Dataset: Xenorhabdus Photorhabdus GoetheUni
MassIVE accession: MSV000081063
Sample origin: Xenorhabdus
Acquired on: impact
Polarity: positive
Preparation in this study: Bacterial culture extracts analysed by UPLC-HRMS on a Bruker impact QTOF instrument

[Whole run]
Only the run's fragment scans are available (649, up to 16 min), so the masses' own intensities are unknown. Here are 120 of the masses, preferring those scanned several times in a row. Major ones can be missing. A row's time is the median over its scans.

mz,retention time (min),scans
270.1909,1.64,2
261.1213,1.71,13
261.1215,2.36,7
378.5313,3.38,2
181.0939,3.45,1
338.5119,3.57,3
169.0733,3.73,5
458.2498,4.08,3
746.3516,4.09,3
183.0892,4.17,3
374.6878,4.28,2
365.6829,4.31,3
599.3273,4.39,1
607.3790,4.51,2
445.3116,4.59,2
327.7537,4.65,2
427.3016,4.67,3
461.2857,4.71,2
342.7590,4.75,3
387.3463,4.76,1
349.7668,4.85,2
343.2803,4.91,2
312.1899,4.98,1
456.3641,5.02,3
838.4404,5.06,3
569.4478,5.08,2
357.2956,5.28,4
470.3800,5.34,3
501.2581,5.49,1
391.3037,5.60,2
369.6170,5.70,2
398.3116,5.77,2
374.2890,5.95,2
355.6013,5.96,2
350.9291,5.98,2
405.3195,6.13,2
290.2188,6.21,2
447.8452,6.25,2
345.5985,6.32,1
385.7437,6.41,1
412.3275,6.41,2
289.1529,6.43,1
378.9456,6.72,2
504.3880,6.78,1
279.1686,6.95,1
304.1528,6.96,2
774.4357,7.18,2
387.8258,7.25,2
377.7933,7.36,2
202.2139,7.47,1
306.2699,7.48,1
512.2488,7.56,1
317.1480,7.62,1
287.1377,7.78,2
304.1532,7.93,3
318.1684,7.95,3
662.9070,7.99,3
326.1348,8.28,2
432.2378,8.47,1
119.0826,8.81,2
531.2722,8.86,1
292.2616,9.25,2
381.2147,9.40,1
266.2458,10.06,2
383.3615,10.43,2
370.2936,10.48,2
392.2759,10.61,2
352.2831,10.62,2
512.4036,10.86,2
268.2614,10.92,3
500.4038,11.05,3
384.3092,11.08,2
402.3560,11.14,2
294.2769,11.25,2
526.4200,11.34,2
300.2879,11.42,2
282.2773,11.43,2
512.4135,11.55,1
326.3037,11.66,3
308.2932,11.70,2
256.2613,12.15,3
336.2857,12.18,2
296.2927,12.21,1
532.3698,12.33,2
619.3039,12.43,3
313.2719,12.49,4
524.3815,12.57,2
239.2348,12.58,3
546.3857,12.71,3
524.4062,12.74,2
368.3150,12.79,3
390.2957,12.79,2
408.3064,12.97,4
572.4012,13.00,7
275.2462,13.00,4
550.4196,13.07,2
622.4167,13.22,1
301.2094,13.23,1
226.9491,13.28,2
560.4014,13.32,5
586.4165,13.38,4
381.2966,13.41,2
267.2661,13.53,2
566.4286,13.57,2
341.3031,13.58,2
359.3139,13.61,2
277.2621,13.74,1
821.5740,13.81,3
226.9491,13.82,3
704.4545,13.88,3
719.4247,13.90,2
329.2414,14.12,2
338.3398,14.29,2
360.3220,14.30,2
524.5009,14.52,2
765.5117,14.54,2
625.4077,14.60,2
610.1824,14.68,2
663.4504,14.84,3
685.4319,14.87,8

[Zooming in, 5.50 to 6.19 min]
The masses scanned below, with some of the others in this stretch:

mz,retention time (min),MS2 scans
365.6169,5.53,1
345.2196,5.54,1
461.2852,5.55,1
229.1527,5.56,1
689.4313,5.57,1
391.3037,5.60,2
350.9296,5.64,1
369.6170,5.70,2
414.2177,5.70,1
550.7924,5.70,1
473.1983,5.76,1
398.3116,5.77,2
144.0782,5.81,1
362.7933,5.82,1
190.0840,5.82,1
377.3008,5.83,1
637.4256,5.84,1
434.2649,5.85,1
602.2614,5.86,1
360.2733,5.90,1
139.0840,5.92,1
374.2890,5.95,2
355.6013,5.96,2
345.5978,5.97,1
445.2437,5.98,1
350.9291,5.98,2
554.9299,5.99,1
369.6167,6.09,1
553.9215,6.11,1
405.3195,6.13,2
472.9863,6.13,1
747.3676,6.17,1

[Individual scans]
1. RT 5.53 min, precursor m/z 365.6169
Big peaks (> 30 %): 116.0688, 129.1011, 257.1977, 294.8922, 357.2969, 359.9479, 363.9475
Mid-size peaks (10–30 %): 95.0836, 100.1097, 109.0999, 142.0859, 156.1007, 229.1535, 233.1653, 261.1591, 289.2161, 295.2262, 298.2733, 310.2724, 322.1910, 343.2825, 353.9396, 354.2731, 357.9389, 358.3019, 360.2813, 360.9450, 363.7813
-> Low-mass fragments fit 116.0688 C5H10NO2+, 100.1097 C6H14N+.

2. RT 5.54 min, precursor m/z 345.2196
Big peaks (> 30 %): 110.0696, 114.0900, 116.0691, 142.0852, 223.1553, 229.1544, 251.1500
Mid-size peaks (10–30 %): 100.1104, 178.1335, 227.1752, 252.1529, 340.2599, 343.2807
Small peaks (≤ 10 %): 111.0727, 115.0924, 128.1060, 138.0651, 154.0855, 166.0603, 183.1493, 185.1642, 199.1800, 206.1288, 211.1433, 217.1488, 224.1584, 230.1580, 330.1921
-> Probably not a sample metabolite as such: magnesium adduct ion, MgC13H34N2O5Na+.

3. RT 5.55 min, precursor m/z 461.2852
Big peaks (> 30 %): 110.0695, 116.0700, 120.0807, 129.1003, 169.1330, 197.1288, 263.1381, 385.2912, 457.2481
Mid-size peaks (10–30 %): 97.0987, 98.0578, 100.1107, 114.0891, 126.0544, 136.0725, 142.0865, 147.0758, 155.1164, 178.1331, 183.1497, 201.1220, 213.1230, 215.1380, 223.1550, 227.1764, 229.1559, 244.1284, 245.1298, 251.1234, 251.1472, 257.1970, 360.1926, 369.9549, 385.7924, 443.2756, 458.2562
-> Mass differences fit H2O to 443.2756. Low-mass fragments fit 142.0865 C7H12NO2+, 116.0700 C5H10NO2+, 100.1107 C6H14N+, 97.0987 C7H13+.

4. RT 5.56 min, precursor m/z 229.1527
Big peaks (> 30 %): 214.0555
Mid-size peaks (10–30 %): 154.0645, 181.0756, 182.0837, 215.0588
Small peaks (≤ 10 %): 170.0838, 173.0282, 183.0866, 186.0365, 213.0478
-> Composition C11H21N2O3+; not identified further. A better scan would help confirm this. Much of the strong signal is not assigned to this ion.

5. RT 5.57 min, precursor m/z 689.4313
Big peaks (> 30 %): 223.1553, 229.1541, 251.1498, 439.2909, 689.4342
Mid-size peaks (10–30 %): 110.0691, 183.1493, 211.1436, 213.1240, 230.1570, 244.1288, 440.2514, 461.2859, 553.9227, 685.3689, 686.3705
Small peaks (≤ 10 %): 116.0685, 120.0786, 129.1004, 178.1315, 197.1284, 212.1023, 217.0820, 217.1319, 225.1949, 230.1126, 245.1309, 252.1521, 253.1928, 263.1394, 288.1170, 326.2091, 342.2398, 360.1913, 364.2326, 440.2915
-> Ion C34H57N8O7+, likely [M+H]+ of C34H56N8O7; structure open.
Assigned peaks: 689.4342: precursor; 440.2514: C25H34N3O4+; 253.1928: C19H25+; 225.1949: C13H25N2O+; 217.1319: C13H17N2O+; 211.1436: C11H19N2O2+; 183.1493: C10H19N2O+; 178.1315: C10H16N3+; 129.1004: C6H13N2O+; 120.0786: C8H10N+; 110.0691: C5H8N3+
Structure candidates for C34H56N8O7 [M+H]+, most likely first: CC(C)CC(NC(=O)C1CCCN1C(=O)C(CC(C)C)NC(=O)C1CCCN1C(=O)C(CC(C)C)NC(=O)C(N)Cc1cnc[nH]1)C(=O)O, p=0.28; not listed, p=0.72

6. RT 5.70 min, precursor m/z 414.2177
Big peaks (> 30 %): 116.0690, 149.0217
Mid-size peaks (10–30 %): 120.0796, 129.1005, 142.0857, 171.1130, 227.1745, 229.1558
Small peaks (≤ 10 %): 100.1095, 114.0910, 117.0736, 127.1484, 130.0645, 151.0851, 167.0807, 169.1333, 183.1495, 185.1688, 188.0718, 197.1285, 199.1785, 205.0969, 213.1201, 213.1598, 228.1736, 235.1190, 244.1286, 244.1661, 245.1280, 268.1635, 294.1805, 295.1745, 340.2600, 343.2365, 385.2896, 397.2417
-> Formula candidates: C23H32N3O2S+ 0.18. Low-mass fragments fit 130.0645 C9H8N+, 127.1484 C9H19+, 116.0690 C5H10NO2+, 100.1095 C6H14N+.

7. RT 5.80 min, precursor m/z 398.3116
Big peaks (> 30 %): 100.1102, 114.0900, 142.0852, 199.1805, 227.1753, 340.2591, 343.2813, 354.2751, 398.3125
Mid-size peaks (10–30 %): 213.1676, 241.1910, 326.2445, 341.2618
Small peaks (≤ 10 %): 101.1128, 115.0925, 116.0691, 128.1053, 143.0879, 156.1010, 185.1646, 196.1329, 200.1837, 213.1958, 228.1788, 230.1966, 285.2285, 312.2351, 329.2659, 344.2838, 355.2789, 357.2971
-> Low-mass fragments fit 116.0691 C5H10NO2+, 100.1102 C6H14N+.

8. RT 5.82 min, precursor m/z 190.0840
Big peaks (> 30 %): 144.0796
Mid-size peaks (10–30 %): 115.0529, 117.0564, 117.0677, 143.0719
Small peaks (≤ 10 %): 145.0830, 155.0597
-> Formula candidates: C11H12NO2+ 0.75. If right, neutral C11H11NO2, [M+H]+. If C11H12NO2+: fragments: 144.0796 C10H10N+, 117.0677 C9H9+, 115.0529 C9H7+. Mass differences fit C2H5NO2 to 115.0529.

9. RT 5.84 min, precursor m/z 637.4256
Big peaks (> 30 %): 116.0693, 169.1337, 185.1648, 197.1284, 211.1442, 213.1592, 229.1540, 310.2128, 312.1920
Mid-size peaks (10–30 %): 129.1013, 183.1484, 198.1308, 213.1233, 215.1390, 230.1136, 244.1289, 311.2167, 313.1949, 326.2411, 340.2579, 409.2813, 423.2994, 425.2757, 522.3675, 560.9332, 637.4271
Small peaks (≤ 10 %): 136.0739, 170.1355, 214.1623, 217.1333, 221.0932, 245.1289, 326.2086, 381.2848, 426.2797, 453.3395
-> Ion C32H57N6O7+, likely [M+H]+ of C32H56N6O7; structure open.
Assigned peaks: 637.4271: precursor; 425.2757: C21H37N4O5+; 409.2813: C21H37N4O4+; 326.2086: C21H28NO2+; 221.0932: C16H13O+; 217.1333: C13H17N2O+; 213.1592: C11H21N2O2+; 185.1648: C10H21N2O+; 183.1484: C10H19N2O+; 169.1337: C9H17N2O+; 136.0739: C8H10NO+; 129.1013: C6H13N2O+; 116.0693: C5H10NO2+

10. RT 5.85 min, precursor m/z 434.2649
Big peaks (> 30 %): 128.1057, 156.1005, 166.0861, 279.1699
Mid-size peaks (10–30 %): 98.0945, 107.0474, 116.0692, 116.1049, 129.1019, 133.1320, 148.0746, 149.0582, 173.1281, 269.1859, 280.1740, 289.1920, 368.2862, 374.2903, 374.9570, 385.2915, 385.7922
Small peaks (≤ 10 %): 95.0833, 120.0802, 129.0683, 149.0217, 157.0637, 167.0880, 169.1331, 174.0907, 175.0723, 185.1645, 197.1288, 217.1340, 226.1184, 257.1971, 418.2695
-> Ion C23H36N3O5+, likely [M+H]+ of C23H35N3O5; structure open. Likely class: Carboxylic acids and derivatives.
Assigned peaks: 289.1920: C22H25+; 257.1971: C17H25N2+; 185.1645: C10H21N2O+; 174.0907: C11H12NO+; 173.1281: C8H17N2O2+; 169.1331: C9H17N2O+; 166.0861: C9H12NO2+; 157.0637: C11H9O+; 156.1005: C8H14NO2+; 149.0582: C9H9O2+; 149.0217: C8H5O3+; 148.0746: C9H10NO+; 133.1320: C6H17N2O+; 129.1019: C6H13N2O+; 129.0683: C10H9+; 128.1057: C7H14NO+; 120.0802: C8H10N+; 116.1049: C6H14NO+; 116.0692: C5H10NO2+; 107.0474: C7H7O+; 98.0945: C6H12N+; 95.0833: C7H11+
Structure candidates for C23H35N3O5 [M+H]+, most likely first: CC(=O)NC(CC(C)C)C(=O)NC(CC(C)C)C(=O)NC(C=O)Cc1ccc(O)cc1 (in silico), p=0.13; not listed, p=0.87

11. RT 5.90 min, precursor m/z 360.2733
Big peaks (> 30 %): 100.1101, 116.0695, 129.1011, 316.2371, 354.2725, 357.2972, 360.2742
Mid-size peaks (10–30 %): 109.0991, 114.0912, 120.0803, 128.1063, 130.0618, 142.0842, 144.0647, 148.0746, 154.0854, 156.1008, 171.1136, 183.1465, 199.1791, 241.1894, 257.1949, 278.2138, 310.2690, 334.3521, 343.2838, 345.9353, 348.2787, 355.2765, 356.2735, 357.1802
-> Low-mass fragments fit 116.0695 C5H10NO2+, 100.1101 C6H14N+.

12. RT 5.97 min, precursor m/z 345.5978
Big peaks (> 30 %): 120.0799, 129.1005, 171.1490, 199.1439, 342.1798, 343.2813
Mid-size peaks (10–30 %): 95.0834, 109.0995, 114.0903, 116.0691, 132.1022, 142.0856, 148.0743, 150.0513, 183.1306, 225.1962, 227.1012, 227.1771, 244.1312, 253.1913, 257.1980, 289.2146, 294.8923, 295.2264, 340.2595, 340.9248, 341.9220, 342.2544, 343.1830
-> Low-mass fragments fit 132.1022 C6H14NO2+, 116.0691 C5H10NO2+.

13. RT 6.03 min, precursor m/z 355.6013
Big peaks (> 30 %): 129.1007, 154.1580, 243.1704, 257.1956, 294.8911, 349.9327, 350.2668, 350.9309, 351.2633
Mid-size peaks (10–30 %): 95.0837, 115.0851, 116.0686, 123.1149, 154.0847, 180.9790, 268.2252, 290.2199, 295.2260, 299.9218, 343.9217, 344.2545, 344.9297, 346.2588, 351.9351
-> Low-mass fragments fit 154.1580 C10H20N+, 116.0686 C5H10NO2+, 115.0851 C5H11N2O+.

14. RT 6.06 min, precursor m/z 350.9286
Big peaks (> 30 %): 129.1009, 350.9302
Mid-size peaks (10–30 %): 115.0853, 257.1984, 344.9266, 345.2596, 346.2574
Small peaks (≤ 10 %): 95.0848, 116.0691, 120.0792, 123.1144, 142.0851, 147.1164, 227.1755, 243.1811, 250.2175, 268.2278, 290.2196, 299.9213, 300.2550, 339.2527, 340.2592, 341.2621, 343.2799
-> Low-mass fragments fit 116.0691 C5H10NO2+, 115.0853 C5H11N2O+.

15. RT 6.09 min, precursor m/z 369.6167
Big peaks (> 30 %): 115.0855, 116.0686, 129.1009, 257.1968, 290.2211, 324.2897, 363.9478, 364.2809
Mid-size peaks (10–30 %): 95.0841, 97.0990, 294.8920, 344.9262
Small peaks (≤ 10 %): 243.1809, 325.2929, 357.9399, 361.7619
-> Low-mass fragments fit 116.0686 C5H10NO2+, 115.0855 C5H11N2O+, 97.0990 C7H13+.

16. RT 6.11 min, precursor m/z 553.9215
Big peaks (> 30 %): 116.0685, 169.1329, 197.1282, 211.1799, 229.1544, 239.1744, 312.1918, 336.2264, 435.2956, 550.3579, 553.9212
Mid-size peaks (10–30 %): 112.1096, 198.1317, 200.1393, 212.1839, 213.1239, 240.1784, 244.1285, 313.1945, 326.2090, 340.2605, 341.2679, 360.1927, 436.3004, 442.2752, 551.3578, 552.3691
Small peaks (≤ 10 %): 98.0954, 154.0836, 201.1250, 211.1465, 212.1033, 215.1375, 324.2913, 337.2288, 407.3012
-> Low-mass fragments fit 116.0685 C5H10NO2+, 112.1096 C7H14N+, 98.0954 C6H12N+.

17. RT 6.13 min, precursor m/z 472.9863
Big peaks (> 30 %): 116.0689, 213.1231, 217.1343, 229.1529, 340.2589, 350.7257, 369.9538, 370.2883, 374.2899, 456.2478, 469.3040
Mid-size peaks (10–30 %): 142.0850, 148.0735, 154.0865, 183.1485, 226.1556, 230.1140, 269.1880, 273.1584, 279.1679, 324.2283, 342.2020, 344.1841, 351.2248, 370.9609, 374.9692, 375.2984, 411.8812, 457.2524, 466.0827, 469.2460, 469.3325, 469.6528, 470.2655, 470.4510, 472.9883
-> Low-mass fragments fit 154.0865 C8H12NO2+, 116.0689 C5H10NO2+.

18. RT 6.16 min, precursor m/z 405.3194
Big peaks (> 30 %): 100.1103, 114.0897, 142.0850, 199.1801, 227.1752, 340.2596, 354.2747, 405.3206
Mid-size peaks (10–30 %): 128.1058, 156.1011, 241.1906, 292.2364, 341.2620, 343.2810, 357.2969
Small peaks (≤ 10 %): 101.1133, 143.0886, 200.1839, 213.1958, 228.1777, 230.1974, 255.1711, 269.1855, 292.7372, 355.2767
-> Formula candidates: C23H41N4O2+ 0.10. Low-mass fragments fit 100.1103 C6H14N+.

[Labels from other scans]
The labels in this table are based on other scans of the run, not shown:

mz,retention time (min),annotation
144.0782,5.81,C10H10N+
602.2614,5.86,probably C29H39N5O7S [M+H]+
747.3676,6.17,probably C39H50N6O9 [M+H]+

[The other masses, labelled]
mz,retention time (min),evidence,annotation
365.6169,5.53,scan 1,unknown
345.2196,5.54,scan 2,probably a magnesium adduct ion
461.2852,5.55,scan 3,unknown
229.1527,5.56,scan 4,probably C11H21N2O3+ (the spectrum may be mixed)
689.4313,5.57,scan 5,probably C34H56N8O7 [M+H]+
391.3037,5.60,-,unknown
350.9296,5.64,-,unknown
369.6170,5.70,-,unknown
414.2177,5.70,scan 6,unknown
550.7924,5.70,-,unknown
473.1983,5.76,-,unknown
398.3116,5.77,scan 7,unknown
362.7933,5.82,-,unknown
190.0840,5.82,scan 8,unknown
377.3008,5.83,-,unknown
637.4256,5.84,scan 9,probably C32H56N6O7 [M+H]+
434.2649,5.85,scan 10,probably C23H35N3O5 [M+H]+
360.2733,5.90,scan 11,unknown
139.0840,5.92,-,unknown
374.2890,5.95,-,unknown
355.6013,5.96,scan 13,unknown
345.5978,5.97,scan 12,unknown
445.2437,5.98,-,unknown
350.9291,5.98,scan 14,unknown
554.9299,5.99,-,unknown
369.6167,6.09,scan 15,unknown
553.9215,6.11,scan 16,unknown
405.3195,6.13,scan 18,unknown
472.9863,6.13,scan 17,unknown